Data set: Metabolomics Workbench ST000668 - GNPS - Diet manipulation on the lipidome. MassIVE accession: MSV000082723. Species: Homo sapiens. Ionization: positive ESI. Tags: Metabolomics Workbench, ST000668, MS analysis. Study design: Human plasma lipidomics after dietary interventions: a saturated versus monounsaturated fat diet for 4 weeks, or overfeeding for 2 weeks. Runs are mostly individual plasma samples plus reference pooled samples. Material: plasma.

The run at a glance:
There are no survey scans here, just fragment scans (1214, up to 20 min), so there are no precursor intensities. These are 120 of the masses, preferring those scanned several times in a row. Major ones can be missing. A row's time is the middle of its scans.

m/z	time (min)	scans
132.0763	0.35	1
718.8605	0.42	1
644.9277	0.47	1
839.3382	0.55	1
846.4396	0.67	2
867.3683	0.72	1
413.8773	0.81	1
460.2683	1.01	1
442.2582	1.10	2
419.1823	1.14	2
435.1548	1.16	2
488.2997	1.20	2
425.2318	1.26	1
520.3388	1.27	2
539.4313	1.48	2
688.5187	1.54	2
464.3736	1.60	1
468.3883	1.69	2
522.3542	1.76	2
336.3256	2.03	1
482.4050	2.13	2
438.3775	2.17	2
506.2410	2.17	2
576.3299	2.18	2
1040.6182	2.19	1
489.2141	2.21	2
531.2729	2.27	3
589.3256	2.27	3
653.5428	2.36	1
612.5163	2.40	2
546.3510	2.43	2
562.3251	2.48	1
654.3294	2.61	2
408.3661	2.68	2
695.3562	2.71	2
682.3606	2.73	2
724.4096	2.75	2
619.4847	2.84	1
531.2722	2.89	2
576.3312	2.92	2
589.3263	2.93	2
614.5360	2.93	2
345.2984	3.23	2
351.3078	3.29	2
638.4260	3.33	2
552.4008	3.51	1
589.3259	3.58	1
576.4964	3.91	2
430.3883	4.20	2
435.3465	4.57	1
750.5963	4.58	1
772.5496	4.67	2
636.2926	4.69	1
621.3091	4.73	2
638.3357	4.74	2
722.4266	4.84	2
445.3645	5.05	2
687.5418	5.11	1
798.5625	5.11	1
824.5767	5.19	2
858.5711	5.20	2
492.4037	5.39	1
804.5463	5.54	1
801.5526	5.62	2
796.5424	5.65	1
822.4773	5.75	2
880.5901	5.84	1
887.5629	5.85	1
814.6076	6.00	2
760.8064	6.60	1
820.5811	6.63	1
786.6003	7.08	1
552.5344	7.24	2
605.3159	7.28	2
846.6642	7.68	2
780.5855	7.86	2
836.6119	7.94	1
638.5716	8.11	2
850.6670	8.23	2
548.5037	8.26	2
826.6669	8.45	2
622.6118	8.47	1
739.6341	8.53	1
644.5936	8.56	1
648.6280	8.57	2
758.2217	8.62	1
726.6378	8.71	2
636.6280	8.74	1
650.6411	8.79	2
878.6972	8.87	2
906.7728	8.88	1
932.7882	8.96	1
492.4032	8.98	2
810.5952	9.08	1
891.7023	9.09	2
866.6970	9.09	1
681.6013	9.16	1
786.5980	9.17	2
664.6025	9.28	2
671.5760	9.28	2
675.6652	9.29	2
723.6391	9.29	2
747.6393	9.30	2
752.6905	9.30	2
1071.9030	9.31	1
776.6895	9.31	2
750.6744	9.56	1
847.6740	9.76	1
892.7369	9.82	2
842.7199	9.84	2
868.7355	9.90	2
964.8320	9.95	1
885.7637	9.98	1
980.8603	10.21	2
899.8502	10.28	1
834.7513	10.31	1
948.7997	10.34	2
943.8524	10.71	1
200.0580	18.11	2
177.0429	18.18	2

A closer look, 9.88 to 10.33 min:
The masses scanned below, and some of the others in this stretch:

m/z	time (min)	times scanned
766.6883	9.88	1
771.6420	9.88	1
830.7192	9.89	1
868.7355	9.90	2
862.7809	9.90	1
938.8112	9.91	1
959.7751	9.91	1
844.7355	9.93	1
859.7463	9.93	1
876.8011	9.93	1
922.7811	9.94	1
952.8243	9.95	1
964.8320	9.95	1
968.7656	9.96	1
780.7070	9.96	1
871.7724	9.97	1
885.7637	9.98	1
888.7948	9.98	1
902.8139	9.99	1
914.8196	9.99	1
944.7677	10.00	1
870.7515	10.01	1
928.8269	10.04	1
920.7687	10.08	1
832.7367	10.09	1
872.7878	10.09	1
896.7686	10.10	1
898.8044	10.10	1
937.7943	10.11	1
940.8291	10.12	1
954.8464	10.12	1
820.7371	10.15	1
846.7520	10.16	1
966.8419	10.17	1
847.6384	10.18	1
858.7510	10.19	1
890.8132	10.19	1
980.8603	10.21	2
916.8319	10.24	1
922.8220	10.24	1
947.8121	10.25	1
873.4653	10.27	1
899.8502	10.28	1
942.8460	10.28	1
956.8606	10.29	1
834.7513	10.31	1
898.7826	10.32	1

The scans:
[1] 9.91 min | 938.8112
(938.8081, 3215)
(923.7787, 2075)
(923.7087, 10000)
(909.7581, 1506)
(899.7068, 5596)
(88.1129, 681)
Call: Ion formula probably C60H108NO6+. This scan alone may not settle the call. Some main peaks are unassigned, so the spectrum may be mixed.

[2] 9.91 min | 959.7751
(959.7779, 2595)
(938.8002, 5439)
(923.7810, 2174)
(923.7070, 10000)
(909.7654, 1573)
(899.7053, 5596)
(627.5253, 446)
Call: Ion formula probably C61H103N2O6+. This ion alone may not settle the call. Some main peaks are unassigned, so the spectrum may be mixed.

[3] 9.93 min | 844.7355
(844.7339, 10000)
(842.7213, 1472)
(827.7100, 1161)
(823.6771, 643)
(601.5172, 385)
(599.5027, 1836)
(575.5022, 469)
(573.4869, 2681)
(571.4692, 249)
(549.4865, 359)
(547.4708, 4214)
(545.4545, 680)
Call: The ion is C53H98NO6+.
Annotated peaks: 844.7339: C53H98NO6+ precursor | 827.7100: C53H95O6+ loss of NH3 | 601.5172: C39H69O4+ | 599.5027: C39H67O4+ | 575.5022: C37H67O4+ | 573.4869: C37H65O4+ | 571.4692: C37H63O4+ | 549.4865: C35H65O4+ | 547.4708: C35H63O4+ | 545.4545: C35H61O4+

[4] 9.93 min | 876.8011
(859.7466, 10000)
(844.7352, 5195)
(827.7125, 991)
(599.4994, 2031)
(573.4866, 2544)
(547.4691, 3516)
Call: Ion formula probably C55H106NO6+. Some main peaks are unassigned, so the spectrum may be mixed.

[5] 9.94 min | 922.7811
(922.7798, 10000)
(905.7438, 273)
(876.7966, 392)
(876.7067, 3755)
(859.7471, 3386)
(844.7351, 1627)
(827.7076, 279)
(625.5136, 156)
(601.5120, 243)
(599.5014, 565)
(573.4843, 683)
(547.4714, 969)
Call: Ion formula probably C59H104NO6+. Likely class: Glycerolipids.
Annotated peaks: 922.7798: C59H104NO6+ precursor | 859.7471: C57H97NO4+• | 844.7351: C53H98NO6+ loss of C6H6 | 827.7076: C53H95O6+ loss of C6H9N | 599.5014: C39H67O4+ | 573.4843: C37H65O4+ | 547.4714: C35H63O4+

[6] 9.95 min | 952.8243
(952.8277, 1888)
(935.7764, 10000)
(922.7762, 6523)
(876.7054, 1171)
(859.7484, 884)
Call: Ion formula probably C61H110NO6+. This scan alone may not settle the call. Some main peaks are unassigned, so the spectrum may be mixed.

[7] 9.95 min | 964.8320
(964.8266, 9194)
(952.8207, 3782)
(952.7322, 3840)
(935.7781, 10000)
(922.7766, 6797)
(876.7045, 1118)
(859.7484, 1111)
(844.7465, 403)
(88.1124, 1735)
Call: Ion formula probably C62H110NO6+. This scan alone may not settle the call.

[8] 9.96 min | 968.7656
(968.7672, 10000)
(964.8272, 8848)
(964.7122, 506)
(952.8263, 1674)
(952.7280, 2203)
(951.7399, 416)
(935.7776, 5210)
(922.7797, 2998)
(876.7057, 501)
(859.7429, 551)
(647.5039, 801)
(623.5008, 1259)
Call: Ion formula probably C63H102NO6+.

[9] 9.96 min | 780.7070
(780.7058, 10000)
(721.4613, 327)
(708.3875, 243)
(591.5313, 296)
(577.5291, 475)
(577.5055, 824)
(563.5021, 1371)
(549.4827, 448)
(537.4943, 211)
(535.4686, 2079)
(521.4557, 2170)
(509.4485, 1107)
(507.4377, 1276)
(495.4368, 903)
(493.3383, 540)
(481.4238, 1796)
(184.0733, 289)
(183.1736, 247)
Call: The ion is C48H94NO6+.
Annotated peaks: 780.7058: C48H94NO6+ precursor | 591.5313: C38H71O4+ | 577.5055: C36H67NO4+• | 563.5021: C36H67O4+ | 535.4686: C34H63O4+ | 521.4557: C33H61O4+ | 507.4377: C32H59O4+ | 481.4238: C30H57O4+ | 183.1736: C12H23O+

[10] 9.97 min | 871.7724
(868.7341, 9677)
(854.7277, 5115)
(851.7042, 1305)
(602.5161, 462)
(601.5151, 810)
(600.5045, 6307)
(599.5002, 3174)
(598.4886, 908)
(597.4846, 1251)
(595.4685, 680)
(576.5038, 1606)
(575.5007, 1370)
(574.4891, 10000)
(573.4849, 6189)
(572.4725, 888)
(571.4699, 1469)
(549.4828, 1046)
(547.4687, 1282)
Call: Ion formula probably C56H103O6+. This ion alone may not settle the call.

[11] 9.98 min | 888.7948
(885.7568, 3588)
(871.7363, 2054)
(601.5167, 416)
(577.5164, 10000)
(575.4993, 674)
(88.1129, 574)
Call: Ion C56H106NO6+, likely [M+NH4]+ of C56H102O6; structure open. This scan alone may not settle the call.
Annotated peaks: 601.5167: C39H69O4+ | 577.5164: C37H69O4+ | 575.4993: C37H67O4+

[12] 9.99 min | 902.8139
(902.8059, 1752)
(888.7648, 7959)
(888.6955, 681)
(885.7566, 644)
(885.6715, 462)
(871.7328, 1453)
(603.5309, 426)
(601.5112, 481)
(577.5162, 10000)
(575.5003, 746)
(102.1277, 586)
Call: Ion formula probably C57H108NO6+.
Annotated peaks: 603.5309: C39H71O4+ | 577.5162: C37H69O4+ | 575.5003: C37H67O4+

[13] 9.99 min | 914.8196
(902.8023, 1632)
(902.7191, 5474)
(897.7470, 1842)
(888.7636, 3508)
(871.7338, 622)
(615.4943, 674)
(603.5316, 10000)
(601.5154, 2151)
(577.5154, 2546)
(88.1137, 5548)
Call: The ion is C58H108NO6+. This scan alone may not settle the call.

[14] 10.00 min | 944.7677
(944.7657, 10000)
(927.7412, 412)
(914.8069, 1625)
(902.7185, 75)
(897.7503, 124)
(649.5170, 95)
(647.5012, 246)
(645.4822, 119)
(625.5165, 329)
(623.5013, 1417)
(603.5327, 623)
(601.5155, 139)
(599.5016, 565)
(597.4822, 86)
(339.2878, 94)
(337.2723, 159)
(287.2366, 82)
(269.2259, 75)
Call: [M+NH4]+ of TG 58:10, C61H98O6 (rule-based lipid annotation). Sum composition; the individual chains are not resolved.
Annotated peaks: 944.7657: C61H102NO6+ precursor | 927.7412: C61H99O6+ loss of NH3 | 902.7185: C58H96NO6+ loss of C3H6 | 649.5170: C43H69O4+ | 647.5012: C43H67O4+ | 625.5165: C41H69O4+ | 623.5013: C41H67O4+ | 603.5327: C39H71O4+ | 601.5155: C39H69O4+ | 599.5016: C39H67O4+ | 339.2878: C21H39O3+ | 337.2723: C21H37O3+ | 287.2366: C20H31O+ | 269.2259: C20H29+

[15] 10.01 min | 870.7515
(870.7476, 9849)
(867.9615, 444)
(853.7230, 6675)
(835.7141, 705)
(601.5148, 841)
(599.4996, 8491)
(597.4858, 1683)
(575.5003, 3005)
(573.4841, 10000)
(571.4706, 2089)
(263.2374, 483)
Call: [M+NH4]+ of TG 52:5, C55H96O6 (rule-based lipid annotation).
Annotated peaks: 870.7476: C55H100NO6+ precursor | 853.7230: C55H97O6+ loss of NH3 | 835.7141: C55H95O5+ loss of H2O + NH3 | 601.5148: C39H69O4+ | 599.4996: C39H67O4+ | 597.4858: C39H65O4+ | 575.5003: C37H67O4+ | 573.4841: C37H65O4+ | 571.4706: C37H63O4+ | 263.2374: C18H31O+

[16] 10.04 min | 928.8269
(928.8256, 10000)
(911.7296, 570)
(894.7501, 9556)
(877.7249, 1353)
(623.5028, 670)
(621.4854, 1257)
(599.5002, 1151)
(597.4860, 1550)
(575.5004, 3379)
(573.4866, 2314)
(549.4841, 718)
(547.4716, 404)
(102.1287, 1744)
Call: The ion is C59H110NO6+. This scan alone may not settle the call.

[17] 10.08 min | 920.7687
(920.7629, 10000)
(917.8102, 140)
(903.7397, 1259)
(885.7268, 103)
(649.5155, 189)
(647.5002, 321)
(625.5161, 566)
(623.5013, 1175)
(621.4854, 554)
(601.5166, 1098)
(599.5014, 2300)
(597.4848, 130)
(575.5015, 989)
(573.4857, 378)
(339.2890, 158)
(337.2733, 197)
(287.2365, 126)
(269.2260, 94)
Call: Level 3: TG 56:8 | C59H98O6 | [M+NH4]+.
Annotated peaks: 920.7629: C59H102NO6+ precursor | 903.7397: C59H99O6+ loss of NH3 | 885.7268: C59H97O5+ loss of H2O + NH3 | 649.5155: C43H69O4+ | 647.5002: C43H67O4+ | 625.5161: C41H69O4+ | 623.5013: C41H67O4+ | 621.4854: C41H65O4+ | 601.5166: C39H69O4+ | 599.5014: C39H67O4+ | 597.4848: C39H65O4+ | 575.5015: C37H67O4+ | 573.4857: C37H65O4+ | 339.2890: C21H39O3+ | 337.2733: C21H37O3+ | 287.2365: C20H31O+ | 269.2260: C20H29+

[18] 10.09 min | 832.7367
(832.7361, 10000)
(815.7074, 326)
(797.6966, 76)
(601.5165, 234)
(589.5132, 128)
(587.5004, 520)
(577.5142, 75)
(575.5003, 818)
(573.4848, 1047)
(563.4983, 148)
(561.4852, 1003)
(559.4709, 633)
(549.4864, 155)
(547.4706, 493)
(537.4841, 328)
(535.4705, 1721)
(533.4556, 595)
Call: triacylglycerol; TG 49:3; C52H94O6; [M+NH4]+.
Annotated peaks: 832.7361: C52H98NO6+ precursor | 815.7074: C52H95O6+ loss of NH3 | 797.6966: C52H93O5+ loss of H2O + NH3 | 601.5165: C39H69O4+ | 587.5004: C38H67O4+ | 575.5003: C37H67O4+ | 573.4848: C37H65O4+ | 561.4852: C36H65O4+ | 559.4709: C36H63O4+ | 549.4864: C35H65O4+ | 547.4706: C35H63O4+ | 537.4841: C34H65O4+ | 535.4705: C34H63O4+ | 533.4556: C34H61O4+

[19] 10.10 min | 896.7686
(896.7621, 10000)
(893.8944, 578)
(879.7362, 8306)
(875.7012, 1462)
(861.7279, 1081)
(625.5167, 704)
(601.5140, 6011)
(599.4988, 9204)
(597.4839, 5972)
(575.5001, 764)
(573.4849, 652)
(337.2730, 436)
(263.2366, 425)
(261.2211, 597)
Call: Precursor ion composition C57H102NO6+; no structure assigned.
Annotated peaks: 896.7621: C57H102NO6+ precursor | 861.7279: C57H97O5+ loss of H2O + NH3 | 625.5167: C41H69O4+ | 597.4839: C39H65O4+ | 575.5001: C37H67O4+ | 573.4849: C37H65O4+ | 337.2730: C21H37O3+ | 263.2366: C18H31O+ | 261.2211: C18H29O+

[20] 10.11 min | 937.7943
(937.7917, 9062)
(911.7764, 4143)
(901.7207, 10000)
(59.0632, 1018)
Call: The ion is C59H105N2O6+. This ion alone may not settle the call.

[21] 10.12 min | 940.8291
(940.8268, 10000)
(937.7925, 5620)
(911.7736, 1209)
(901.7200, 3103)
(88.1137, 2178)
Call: Ion formula probably C60H110NO6+. This scan alone may not settle the call. Some main peaks are unassigned, so the spectrum may be mixed.

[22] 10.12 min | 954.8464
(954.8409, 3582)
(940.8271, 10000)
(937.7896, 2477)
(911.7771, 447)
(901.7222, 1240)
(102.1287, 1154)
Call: Ion formula probably C61H112NO6+.
Annotated peaks: 954.8409: C61H112NO6+ precursor | 940.8271: C60H110NO6+ loss of CH2

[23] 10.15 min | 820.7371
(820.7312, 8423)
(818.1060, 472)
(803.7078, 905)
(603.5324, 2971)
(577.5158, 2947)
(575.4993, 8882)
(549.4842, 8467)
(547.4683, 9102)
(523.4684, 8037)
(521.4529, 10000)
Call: [M+NH4]+ of TG 48:2, C51H94O6 (rule-based lipid annotation).
Annotated peaks: 820.7312: C51H98NO6+ precursor | 803.7078: C51H95O6+ loss of NH3 | 603.5324: C39H71O4+ | 577.5158: C37H69O4+ | 575.4993: C37H67O4+ | 549.4842: C35H65O4+ | 547.4683: C35H63O4+ | 523.4684: C33H63O4+ | 521.4529: C33H61O4+

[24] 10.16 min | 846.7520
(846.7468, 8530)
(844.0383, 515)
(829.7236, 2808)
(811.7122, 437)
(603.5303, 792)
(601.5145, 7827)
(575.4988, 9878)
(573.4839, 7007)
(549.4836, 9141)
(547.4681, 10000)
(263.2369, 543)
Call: [M+NH4]+ of TG 50:3, C53H96O6 (rule-based lipid annotation). Only the total of carbons and double bonds is known.
Annotated peaks: 846.7468: C53H100NO6+ precursor | 829.7236: C53H97O6+ loss of NH3 | 811.7122: C53H95O5+ loss of H2O + NH3 | 603.5303: C39H71O4+ | 573.4839: C37H65O4+ | 547.4681: C35H63O4+ | 263.2369: C18H31O+

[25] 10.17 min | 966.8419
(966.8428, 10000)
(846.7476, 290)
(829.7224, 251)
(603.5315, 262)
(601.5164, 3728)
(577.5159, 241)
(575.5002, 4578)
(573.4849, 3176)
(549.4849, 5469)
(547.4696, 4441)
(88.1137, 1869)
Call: Ion formula probably C62H112NO6+.
Annotated peaks: 966.8428: C62H112NO6+ precursor | 829.7224: C53H97O6+ | 603.5315: C39H71O4+ | 601.5164: C39H69O4+ | 577.5159: C37H69O4+ | 575.5002: C37H67O4+ | 573.4849: C37H65O4+ | 549.4849: C35H65O4+ | 547.4696: C35H63O4+

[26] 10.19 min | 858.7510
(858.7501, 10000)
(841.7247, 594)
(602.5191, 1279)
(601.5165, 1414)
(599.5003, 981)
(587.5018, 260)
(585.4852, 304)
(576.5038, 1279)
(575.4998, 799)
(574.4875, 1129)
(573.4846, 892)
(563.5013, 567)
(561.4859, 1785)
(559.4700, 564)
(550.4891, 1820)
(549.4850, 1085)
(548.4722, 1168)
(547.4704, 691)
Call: Lipid: TG 51:4 (C54H96O6, [M+NH4]+).
Annotated peaks: 858.7501: C54H100NO6+ precursor | 841.7247: C54H97O6+ loss of NH3 | 601.5165: C39H69O4+ | 599.5003: C39H67O4+ | 587.5018: C38H67O4+ | 585.4852: C38H65O4+ | 575.4998: C37H67O4+ | 573.4846: C37H65O4+ | 563.5013: C36H67O4+ | 561.4859: C36H65O4+ | 559.4700: C36H63O4+ | 549.4850: C35H65O4+ | 547.4704: C35H63O4+

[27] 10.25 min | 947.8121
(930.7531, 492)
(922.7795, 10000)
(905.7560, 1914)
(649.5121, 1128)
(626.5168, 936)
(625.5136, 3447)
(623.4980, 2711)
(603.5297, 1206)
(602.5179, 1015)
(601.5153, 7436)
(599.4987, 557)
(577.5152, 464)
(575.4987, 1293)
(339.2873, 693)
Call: Ion formula probably C62H107O6+. This scan alone may not settle the call.

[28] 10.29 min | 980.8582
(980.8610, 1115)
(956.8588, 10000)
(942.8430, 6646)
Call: Ion formula probably C63H114NO6+.

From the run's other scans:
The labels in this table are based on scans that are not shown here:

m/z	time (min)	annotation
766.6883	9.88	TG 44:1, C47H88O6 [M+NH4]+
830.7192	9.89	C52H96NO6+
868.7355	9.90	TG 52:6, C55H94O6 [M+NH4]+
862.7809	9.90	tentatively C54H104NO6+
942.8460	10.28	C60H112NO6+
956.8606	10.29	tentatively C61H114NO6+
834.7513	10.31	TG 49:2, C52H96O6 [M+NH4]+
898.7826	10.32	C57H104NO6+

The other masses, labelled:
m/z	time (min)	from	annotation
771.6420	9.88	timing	probably [M+Na]+ of the molecule that gives 766.6883 (TG 44:1)
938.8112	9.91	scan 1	tentatively C60H108NO6+ (the spectrum may be mixed)
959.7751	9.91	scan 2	tentatively C61H103N2O6+ (the spectrum may be mixed)
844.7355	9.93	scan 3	C53H98NO6+
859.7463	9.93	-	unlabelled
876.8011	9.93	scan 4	tentatively C55H106NO6+ (the spectrum may be mixed)
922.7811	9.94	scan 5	tentatively C59H104NO6+
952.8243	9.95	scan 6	tentatively C61H110NO6+ (the spectrum may be mixed)
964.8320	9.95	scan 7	tentatively C62H110NO6+
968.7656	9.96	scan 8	tentatively C63H102NO6+
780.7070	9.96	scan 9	C48H94NO6+
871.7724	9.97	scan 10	tentatively C56H103O6+
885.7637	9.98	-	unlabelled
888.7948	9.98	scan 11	probably C56H102O6 [M+NH4]+
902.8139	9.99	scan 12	tentatively C57H108NO6+
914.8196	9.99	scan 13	probably C58H108NO6+
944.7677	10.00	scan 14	TG 58:10, C61H98O6 [M+NH4]+
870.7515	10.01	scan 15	TG 52:5, C55H96O6 [M+NH4]+
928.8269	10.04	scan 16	probably C59H110NO6+
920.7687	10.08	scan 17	TG 56:8, C59H98O6 [M+NH4]+
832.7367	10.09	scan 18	TG 49:3, C52H94O6 [M+NH4]+
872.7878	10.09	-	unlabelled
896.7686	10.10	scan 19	C57H102NO6+
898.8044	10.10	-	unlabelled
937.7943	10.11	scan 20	probably C59H105N2O6+
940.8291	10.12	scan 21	tentatively C60H110NO6+ (the spectrum may be mixed)
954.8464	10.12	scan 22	tentatively C61H112NO6+
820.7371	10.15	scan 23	TG 48:2, C51H94O6 [M+NH4]+
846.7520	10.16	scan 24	TG 50:3, C53H96O6 [M+NH4]+
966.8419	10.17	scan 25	tentatively C62H112NO6+
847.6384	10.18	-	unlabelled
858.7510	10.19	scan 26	TG 51:4, C54H96O6 [M+NH4]+
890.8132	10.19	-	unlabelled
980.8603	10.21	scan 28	tentatively C63H114NO6+
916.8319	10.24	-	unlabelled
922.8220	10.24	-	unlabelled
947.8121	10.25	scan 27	tentatively C62H107O6+
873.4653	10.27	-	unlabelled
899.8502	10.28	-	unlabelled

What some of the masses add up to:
- At 9.88 min, 2 masses probably come from one molecule, TG 44:1 (C47H88O6): 766.6883 [M+NH4]+ and 771.6420 [M+Na]+.